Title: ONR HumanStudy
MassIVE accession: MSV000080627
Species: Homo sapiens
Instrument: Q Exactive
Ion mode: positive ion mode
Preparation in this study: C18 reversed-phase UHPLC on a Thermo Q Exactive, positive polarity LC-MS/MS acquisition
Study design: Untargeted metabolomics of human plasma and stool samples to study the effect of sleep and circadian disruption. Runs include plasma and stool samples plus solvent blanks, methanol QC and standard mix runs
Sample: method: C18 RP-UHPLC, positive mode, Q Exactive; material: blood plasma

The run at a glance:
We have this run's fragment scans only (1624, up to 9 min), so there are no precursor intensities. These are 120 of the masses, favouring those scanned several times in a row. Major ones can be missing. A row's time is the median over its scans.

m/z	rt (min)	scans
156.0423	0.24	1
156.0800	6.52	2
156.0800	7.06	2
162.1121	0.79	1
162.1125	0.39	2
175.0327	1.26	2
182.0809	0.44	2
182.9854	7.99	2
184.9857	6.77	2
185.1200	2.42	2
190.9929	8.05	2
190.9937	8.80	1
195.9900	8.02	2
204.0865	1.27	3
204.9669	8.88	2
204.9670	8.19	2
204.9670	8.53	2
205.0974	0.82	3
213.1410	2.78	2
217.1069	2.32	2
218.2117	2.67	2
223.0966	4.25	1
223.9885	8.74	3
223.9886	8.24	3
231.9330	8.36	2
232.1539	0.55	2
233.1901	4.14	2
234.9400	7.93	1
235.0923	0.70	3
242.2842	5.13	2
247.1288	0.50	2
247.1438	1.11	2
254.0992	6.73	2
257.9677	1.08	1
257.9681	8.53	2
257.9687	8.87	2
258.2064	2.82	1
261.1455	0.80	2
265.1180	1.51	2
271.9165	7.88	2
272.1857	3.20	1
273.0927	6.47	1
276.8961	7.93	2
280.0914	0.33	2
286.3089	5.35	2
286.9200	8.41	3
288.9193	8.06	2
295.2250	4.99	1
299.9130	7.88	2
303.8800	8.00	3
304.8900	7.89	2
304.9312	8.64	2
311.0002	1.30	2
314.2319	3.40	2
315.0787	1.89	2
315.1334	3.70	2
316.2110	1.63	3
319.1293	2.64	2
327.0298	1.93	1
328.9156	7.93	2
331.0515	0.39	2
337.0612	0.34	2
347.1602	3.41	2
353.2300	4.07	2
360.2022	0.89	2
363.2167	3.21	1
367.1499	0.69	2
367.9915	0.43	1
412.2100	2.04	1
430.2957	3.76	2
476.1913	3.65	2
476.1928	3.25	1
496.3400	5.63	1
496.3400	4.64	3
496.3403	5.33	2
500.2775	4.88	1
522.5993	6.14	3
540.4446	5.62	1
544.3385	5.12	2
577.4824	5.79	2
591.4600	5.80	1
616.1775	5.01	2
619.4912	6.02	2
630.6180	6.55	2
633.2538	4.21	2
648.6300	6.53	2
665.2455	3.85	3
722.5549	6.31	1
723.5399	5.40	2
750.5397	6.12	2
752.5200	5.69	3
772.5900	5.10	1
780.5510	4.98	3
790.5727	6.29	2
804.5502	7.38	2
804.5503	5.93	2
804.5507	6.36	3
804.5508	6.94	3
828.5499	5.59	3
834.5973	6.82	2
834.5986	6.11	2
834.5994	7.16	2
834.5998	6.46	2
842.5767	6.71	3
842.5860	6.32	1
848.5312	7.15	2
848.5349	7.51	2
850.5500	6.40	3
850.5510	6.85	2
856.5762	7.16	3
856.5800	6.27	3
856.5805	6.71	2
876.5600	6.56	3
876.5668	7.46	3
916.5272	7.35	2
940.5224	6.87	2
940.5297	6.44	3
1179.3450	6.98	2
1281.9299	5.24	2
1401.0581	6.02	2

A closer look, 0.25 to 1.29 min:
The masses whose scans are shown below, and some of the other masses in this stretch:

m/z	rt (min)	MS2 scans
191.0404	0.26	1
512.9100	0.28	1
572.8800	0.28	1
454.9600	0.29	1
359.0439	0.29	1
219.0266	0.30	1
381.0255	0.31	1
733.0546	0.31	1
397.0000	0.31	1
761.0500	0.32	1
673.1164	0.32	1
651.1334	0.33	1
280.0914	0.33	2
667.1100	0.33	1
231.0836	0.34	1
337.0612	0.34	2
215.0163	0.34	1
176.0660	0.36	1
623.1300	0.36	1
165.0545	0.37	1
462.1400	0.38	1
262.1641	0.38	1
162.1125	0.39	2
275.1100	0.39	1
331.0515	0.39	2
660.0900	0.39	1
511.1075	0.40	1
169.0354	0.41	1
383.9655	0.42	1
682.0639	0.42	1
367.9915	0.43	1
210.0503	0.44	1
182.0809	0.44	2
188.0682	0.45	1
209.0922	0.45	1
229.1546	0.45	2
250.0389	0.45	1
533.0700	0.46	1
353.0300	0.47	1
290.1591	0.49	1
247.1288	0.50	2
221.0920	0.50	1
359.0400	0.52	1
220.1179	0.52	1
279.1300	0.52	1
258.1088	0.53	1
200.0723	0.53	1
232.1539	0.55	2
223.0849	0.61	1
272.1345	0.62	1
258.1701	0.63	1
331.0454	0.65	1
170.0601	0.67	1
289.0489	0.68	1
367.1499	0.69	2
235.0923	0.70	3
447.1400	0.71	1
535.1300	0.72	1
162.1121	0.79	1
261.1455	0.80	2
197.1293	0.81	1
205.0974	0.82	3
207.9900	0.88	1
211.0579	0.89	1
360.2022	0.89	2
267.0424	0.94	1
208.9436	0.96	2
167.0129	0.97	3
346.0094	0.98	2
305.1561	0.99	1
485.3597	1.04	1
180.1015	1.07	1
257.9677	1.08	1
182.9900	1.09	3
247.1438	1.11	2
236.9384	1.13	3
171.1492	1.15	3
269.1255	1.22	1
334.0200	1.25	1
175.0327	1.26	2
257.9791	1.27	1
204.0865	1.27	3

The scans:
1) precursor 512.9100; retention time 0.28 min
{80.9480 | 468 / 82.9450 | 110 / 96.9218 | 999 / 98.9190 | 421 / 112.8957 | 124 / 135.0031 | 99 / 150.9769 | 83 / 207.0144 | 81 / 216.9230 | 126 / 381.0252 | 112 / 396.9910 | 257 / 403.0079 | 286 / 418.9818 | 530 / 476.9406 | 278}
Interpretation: Reads as inorganic or metal-containing ion. Estimated probability 0.80.

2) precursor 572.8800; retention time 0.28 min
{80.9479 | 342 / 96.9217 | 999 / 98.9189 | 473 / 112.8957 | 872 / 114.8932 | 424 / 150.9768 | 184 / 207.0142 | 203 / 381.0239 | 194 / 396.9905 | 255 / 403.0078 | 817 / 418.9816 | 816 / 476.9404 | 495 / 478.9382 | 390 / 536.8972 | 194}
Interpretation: Reads as inorganic or metal-containing ion. Estimated probability 0.65.

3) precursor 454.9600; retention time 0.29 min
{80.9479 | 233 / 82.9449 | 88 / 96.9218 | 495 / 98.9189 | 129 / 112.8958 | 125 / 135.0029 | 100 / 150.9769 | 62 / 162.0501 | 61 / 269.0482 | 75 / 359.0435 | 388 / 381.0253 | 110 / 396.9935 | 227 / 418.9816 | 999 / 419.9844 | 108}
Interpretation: Reads as inorganic or metal-containing ion. Estimated probability 0.80.

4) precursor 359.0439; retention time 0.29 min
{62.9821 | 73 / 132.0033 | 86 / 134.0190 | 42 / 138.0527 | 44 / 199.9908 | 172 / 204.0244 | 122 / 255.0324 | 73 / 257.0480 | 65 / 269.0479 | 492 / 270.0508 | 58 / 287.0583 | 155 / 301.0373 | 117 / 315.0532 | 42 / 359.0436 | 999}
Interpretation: Formula candidates: C15H11N4O5S+ 0.32.

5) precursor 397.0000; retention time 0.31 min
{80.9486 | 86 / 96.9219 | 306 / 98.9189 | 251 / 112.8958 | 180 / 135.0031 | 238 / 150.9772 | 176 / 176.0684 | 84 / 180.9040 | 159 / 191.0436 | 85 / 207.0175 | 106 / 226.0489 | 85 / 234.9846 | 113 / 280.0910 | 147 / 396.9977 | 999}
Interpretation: Reads as inorganic or metal-containing ion. A better scan would help confirm this. Estimated probability 0.74.

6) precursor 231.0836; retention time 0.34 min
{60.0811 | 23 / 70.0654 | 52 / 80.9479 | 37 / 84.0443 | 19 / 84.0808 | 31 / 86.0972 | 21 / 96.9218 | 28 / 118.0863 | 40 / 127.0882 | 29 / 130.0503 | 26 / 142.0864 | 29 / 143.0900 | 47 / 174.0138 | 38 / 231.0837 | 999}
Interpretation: Low-mass fragments fit 84.0808 C5H10N+, 84.0443 C4H6NO+, 70.0654 C4H8N+. Possible markers: 84.0808 (lysine or pipecolate immonium), 84.0443 (glutamate or glutamine fragment), 70.0654 (proline immonium).

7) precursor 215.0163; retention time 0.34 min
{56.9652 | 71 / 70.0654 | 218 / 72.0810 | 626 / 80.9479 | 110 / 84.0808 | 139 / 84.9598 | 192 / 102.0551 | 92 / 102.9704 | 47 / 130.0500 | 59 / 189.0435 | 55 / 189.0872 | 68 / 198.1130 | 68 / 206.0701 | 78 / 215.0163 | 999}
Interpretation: No confident match or formula.

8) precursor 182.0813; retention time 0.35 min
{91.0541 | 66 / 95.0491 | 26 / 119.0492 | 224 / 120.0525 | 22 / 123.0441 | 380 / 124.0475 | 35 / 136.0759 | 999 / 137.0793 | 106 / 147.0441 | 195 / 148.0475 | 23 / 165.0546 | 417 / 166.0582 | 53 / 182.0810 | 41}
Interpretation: Tyrosine, C9H11NO3, [M+H]+, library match (level 2). SMILES O=C(O)C(N)Cc1ccc(O)cc1.
Peak formulas, by exact mass: 91.0541 = C7H7+; 95.0491 = C6H7O+; 119.0492 = C8H7O+; 123.0441 = C7H7O2+; 136.0759 = C8H10NO+; 147.0441 = C9H7O2+; 165.0546 = C9H9O3+; 182.0810 = C9H12NO3+ precursor

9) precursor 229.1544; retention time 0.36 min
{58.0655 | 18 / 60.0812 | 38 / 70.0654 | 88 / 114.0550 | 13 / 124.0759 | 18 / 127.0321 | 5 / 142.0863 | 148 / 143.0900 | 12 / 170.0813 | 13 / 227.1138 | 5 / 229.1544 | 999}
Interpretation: [M]+ of C11H21N2O3, probably Tmap, CC(C(=O)N1CCCC1C(=O)[O-])[N+](C)(C)C. Estimated probability 0.71. Class: Carboxylic acids and derivatives.
Ranked candidates for C11H20N2O3 [M]+: Tmap, CC(C(=O)N1CCCC1C(=O)[O-])[N+](C)(C)C: 71%; none of these: 29%
Peak formulas, by exact mass: 58.0655 = C3H8N+; 60.0812 = C3H10N+ protonated trimethylamine; 70.0654 = C4H8N+ pyrrolinium (proline/pyrrolidine immonium); 114.0550 = C5H8NO2+; 124.0759 = C7H10NO+; 142.0863 = C7H12NO2+; 170.0813 = C8H12NO3+; 229.1544 = C11H21N2O3+ precursor

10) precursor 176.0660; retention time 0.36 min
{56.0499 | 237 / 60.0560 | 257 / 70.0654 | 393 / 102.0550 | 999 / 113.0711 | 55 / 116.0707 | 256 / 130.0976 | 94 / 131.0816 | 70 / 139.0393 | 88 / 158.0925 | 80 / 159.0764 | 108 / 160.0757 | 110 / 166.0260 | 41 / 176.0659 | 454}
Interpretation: Formula candidates: C5H10N3O4+ 0.23. Low-mass fragments fit 113.0711 C5H9N2O+, 102.0550 C4H8NO2+.

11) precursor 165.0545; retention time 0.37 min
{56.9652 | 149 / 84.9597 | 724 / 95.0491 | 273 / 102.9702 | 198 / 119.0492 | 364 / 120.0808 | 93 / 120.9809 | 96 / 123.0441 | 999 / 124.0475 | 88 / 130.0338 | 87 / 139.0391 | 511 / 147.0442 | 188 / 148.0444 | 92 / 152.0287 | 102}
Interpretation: Appears at about the same time as scan 8, and the two masses fit one molecule, C9H11NO3, as [M+H]+ there and [M+H-NH3]+ here. That would make the ion C9H9O3+.
Peak formulas, by exact mass: 95.0491 = C6H7O+; 119.0492 = C8H7O+; 123.0441 = C7H7O2+; 139.0391 = C7H7O3+; 147.0442 = C9H7O2+

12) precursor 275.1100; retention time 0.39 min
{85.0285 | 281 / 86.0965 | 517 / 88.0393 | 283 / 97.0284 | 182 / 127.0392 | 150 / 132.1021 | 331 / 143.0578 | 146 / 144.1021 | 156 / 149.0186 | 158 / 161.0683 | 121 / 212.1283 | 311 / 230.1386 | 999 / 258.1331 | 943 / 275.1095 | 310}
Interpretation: Low-mass fragments fit 88.0393 C3H6NO2+, 86.0965 C5H12N+, 85.0285 C4H5O2+. Possible markers: 86.0965 (leucine or isoleucine immonium).

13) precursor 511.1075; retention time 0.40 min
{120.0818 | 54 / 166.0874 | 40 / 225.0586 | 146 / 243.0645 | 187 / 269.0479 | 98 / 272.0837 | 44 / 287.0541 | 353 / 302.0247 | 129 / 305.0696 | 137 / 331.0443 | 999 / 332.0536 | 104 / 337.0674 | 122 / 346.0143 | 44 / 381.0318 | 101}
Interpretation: Losses from the precursor: C6H12O6 to 331.0443. Low-mass fragments fit 120.0818 C8H10N+.

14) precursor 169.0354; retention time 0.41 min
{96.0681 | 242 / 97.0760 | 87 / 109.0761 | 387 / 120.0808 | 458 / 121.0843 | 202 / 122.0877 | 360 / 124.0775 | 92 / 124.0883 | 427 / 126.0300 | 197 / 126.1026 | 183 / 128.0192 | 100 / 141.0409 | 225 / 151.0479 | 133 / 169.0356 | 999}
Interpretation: Ion formula C5H5N4O3+; adduct and structure open. Some main peaks are unassigned, so the spectrum may be mixed.

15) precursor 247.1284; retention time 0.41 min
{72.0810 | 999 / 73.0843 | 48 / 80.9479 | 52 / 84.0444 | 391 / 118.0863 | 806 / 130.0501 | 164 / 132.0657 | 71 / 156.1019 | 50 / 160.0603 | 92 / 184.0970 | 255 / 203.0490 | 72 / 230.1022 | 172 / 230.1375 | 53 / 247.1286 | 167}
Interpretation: Tentatively gamma-glutamylvaline, CC(C)C(NC(=O)CCC(N)C(=O)O)C(=O)O (C10H18N2O5, [M+H]+). Estimated probability 0.69. Class: Carboxylic acids and derivatives.
Ranked candidates for C10H18N2O5 [M+H]+: gamma-glutamylvaline, CC(C)C(NC(=O)CCC(N)C(=O)O)C(=O)O: 69%; 2-amino-5-[[(1S)-1-carboxybutyl]amino]-5-oxopentanoic acid, CCCC(NC(=O)CCC(N)C(=O)O)C(=O)O: 4%; none of these: 27%
Peak formulas, by exact mass: 72.0810 = C4H10N+; 84.0444 = C4H6NO+; 118.0863 = C5H12NO2+; 130.0501 = C5H8NO3+; 132.0657 = C5H10NO3+; 156.1019 = C8H14NO2+; 160.0603 = C6H10NO4+; 184.0970 = C9H14NO3+; 230.1022 = C10H16NO5+; 247.1286 = C10H19N2O5+ precursor

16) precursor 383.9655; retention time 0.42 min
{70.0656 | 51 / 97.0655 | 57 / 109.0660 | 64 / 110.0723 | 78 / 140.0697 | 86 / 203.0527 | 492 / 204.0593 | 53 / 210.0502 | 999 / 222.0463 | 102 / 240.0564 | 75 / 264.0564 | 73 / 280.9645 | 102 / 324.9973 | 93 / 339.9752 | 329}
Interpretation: Losses from the precursor: CO2 to 339.9752. Low-mass fragments fit 97.0655 C6H9O+, 70.0656 C4H8N+.

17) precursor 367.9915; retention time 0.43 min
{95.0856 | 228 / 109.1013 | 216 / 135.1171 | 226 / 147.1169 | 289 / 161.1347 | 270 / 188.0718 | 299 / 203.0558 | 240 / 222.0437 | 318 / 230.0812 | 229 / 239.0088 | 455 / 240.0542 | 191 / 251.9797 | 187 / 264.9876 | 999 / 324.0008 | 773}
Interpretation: Reads as metal adduct ion. A better scan would help confirm this. Estimated probability 0.77.

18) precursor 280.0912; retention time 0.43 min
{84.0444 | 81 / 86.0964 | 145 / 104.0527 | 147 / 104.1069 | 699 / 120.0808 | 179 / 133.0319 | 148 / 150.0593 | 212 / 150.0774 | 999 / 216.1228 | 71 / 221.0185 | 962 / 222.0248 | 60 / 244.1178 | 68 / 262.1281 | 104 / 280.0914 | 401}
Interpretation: Tentative composition C8H20NNaO6P+. A better scan would help confirm this. Estimated probability 0.88.
Peak formulas, by exact mass: 84.0444 = C4H6NO+; 86.0964 = C5H12N+; 104.1069 = C5H14NO+; 120.0808 = C8H10N+; 221.0185 = C5H11NaO6P+; 280.0914 = C8H20NNaO6P+ precursor

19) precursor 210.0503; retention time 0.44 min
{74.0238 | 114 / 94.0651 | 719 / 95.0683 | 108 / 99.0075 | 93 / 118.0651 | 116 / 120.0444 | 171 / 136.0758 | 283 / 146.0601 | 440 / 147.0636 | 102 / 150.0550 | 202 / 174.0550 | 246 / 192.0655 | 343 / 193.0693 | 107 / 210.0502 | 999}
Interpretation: Low-mass fragments fit 99.0075 C4H3O3+, 74.0238 C2H4NO2+.

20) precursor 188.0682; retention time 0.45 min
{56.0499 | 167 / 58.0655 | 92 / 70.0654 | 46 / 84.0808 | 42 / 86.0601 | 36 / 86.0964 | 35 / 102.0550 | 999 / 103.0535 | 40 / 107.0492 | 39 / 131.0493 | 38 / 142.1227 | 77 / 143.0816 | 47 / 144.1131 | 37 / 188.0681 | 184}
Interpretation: [M+Na]+ of C9H11NO2, probably Phenylalanine, NC(Cc1ccccc1)C(=O)O. Another ion of the same compound would help confirm this. Estimated probability 0.75.
Peak formulas, by exact mass: 56.0499 = C3H6N+; 58.0655 = C3H8N+; 70.0654 = C4H8N+; 84.0808 = C5H10N+; 102.0550 = C4H8NO2+; 188.0681 = C9H11NNaO2+ precursor

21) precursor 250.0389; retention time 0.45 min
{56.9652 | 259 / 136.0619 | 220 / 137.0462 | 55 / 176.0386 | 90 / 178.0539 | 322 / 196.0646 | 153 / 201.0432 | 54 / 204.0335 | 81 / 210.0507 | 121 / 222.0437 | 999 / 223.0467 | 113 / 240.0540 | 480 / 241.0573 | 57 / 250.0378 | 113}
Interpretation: Likely calcium adduct ion: CaC10H12NO4+. Estimated probability 0.94.

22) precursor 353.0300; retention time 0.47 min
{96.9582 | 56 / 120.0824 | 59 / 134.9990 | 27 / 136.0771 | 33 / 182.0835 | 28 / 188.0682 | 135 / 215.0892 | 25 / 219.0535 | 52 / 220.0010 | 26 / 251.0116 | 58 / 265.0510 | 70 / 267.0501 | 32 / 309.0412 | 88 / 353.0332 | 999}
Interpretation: Losses from the precursor: CO2 to 309.0412.

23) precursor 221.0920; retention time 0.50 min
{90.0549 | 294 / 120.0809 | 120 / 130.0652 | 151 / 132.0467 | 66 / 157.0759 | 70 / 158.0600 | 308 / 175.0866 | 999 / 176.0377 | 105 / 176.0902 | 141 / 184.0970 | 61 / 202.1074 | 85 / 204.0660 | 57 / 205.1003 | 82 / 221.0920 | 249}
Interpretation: Ion C11H13N2O3+, likely [M+H]+ of C11H12N2O3; structure open. Estimated probability 0.94.
Ranked candidates for C11H12N2O3 [M+H]+: Oxindolylalanine, NC(CC1C(=O)Nc2ccccc21)C(=O)O: 52%; 2-(3-amino-2-oxo-3,4-dihydro-1H-quinolin-4-yl)acetic acid, NC1C(=O)Nc2ccccc2C1CC(=O)O: 4%; none of these: 44%
Peak formulas, by exact mass: 90.0549 = C3H8NO2+; 120.0809 = C8H10N+; 130.0652 = C9H8N+; 157.0759 = C10H9N2+; 158.0600 = C10H8NO+; 175.0866 = C10H11N2O+; 204.0660 = C11H10NO3+; 221.0920 = C11H13N2O3+ precursor

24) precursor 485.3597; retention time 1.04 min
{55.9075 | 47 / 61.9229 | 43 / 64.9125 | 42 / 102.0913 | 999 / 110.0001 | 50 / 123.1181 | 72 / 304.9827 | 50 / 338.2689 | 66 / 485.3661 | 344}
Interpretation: Tentative composition C26H49N2O6+. Estimated probability 0.50.
Ranked candidates for C26H48N2O6 [M+H]+: CC1(C)CC(OC(=O)CCC(=O)OC2CC(C)(C)N(CCO)C(C)(C)C2)CC(C)(C)N1CCO: 16%; CC(O)N1C(C)(C)CC(OC(=O)CCC(=O)OC2CC(C)(C)N(C(C)O)C(C)(C)C2)CC1(C)C: 5%; CCON1C(C)(C)CC(OC(=O)CCC(=O)OC2CC(C)(C)N(OCC)C(C)(C)C2)CC1(C)C: 4%; none of these: 75%
Peak formulas, by exact mass: 102.0913 = C5H12NO+; 338.2689 = C20H36NO3+

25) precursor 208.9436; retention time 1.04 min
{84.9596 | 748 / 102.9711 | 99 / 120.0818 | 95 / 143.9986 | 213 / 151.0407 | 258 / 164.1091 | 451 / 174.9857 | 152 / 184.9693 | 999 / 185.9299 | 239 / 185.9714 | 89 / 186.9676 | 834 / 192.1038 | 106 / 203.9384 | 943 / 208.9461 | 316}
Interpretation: Reads as inorganic or metal-containing ion. Estimated probability 0.80.

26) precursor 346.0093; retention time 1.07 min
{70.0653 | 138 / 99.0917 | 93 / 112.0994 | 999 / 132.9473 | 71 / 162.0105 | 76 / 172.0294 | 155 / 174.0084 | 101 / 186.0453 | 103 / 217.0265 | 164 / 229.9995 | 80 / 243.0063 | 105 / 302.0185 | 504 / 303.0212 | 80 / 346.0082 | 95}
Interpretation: Losses from the precursor: CO2 to 302.0185. Low-mass fragments fit 99.0917 C5H11N2+, 70.0653 C4H8N+.

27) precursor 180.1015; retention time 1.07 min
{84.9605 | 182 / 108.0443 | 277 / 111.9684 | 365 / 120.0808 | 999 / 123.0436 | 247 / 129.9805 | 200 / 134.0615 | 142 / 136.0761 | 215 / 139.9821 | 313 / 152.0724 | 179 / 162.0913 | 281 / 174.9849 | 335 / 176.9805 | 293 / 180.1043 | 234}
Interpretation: Ion C10H14NO2+, likely [M+H]+ of C10H13NO2; structure open. Estimated probability 0.79.
Peak formulas, by exact mass: 108.0443 = C6H6NO+; 120.0808 = C8H10N+; 123.0436 = C7H7O2+; 136.0761 = C8H10NO+; 162.0913 = C10H12NO+

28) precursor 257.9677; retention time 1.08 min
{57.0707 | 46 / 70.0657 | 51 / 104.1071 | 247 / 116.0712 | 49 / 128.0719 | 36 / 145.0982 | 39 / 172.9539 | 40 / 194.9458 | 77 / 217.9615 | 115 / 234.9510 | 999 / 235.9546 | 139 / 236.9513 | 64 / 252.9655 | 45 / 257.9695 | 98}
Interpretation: Reads as inorganic or metal-containing ion. Estimated probability 0.80.

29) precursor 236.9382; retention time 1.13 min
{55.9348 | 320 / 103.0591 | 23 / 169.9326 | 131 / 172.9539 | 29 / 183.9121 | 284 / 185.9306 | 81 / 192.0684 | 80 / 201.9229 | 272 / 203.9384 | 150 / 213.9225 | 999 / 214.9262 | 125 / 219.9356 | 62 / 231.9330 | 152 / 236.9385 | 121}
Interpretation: Reads as inorganic or metal-containing ion. Estimated probability 0.80.

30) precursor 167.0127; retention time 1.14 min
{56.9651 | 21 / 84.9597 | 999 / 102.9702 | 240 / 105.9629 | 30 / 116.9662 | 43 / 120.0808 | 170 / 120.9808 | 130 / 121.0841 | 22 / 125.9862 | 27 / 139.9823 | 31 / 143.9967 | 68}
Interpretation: Reads as inorganic or metal-containing ion. Estimated probability 0.80.

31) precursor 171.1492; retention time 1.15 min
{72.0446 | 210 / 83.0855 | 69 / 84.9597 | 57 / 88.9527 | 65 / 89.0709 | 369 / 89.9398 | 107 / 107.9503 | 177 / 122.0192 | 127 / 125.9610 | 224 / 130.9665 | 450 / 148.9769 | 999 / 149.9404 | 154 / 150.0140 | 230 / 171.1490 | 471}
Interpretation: Tentative composition C9H19N2O+. A better scan would help confirm this. Some main peaks are unassigned, so the spectrum may be mixed.

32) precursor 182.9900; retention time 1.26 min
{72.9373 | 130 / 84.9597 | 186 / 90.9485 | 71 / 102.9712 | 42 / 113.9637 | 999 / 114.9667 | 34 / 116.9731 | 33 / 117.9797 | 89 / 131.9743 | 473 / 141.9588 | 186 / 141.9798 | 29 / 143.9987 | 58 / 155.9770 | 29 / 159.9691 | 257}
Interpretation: Reads as inorganic or metal-containing ion. Estimated probability 0.80.

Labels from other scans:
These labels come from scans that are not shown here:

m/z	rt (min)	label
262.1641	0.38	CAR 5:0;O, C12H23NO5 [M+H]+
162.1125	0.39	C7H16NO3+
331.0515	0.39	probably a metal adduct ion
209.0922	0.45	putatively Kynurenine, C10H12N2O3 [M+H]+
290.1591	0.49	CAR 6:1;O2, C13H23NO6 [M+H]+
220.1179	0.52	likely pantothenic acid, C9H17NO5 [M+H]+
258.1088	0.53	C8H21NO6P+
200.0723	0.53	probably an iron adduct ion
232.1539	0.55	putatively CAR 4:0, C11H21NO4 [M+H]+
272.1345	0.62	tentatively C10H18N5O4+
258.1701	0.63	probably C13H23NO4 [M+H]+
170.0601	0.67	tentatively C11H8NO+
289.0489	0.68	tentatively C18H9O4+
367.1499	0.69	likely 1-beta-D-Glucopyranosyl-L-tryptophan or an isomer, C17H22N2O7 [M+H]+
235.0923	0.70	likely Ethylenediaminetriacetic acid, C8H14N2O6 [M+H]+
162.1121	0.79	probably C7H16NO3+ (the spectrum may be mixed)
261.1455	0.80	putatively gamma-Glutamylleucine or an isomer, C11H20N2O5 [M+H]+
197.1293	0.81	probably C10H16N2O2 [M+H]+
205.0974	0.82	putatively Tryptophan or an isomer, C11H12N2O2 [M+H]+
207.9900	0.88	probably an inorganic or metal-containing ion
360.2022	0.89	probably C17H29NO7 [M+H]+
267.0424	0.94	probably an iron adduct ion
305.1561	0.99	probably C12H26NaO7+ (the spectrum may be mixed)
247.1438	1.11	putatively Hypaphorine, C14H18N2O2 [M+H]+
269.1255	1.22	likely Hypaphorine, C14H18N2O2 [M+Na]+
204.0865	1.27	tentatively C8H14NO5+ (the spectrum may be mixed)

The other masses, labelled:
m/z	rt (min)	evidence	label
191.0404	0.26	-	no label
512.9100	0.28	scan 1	probably an inorganic or metal-containing ion
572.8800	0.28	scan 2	probably an inorganic or metal-containing ion
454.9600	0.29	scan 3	probably an inorganic or metal-containing ion
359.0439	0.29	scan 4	no label
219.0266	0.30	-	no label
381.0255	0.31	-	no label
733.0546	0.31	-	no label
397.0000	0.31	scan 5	probably an inorganic or metal-containing ion
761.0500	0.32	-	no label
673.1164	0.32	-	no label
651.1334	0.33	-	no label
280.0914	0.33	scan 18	tentatively C8H20NNaO6P+
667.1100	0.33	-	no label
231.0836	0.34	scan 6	no label
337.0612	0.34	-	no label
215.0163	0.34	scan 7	no label
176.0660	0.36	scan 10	no label
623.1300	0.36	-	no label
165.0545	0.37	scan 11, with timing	probably [M+H-NH3]+ of the molecule that gives 182.0809 (putatively Tyrosine)
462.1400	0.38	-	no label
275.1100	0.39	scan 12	no label
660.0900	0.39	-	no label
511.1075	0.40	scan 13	no label
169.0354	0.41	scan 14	probably C5H5N4O3+ (the spectrum may be mixed)
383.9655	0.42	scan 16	no label
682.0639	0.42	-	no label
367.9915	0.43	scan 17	probably a metal adduct ion
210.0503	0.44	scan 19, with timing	probably [M+2Na-H]+ of the molecule that gives 188.0682 (likely Phenylalanine)
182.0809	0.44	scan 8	putatively Tyrosine, C9H11NO3 [M+H]+
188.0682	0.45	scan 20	likely Phenylalanine, C9H11NO2 [M+Na]+
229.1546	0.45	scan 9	likely Tmap, C11H21N2O3 [M]+
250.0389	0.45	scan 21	probably a calcium adduct ion
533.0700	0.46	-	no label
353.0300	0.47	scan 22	no label
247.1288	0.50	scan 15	tentatively gamma-glutamylvaline, C10H18N2O5 [M+H]+
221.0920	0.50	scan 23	probably C11H12N2O3 [M+H]+
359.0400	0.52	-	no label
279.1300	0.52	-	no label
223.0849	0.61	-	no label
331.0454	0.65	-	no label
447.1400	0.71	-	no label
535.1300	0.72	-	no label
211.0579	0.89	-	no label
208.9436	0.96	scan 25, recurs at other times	probably an inorganic or metal-containing ion (perhaps background, or a peak's tail)
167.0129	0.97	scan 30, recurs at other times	probably an inorganic or metal-containing ion (perhaps background, or a peak's tail)
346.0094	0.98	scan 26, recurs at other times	no label (perhaps background, or a peak's tail)
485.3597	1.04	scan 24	tentatively C26H49N2O6+
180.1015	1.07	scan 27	probably C10H13NO2 [M+H]+
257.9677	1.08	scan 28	probably an inorganic or metal-containing ion
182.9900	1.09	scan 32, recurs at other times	probably an inorganic or metal-containing ion (perhaps background, or a peak's tail)
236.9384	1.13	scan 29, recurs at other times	probably an inorganic or metal-containing ion (perhaps background, or a peak's tail)
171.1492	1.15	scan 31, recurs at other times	tentatively C9H19N2O+ (the spectrum may be mixed) (perhaps background, or a peak's tail)
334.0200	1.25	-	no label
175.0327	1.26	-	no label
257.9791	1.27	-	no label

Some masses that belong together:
- At 0.44 min, 2 masses probably come from one molecule, putatively Tyrosine (C9H11NO3): 182.0809 [M+H]+ and 165.0545 [M+H-NH3]+.
- At 0.45 min, 2 masses probably come from one molecule, likely Phenylalanine (C9H11NO2): 188.0682 [M+Na]+ and 210.0503 [M+2Na-H]+.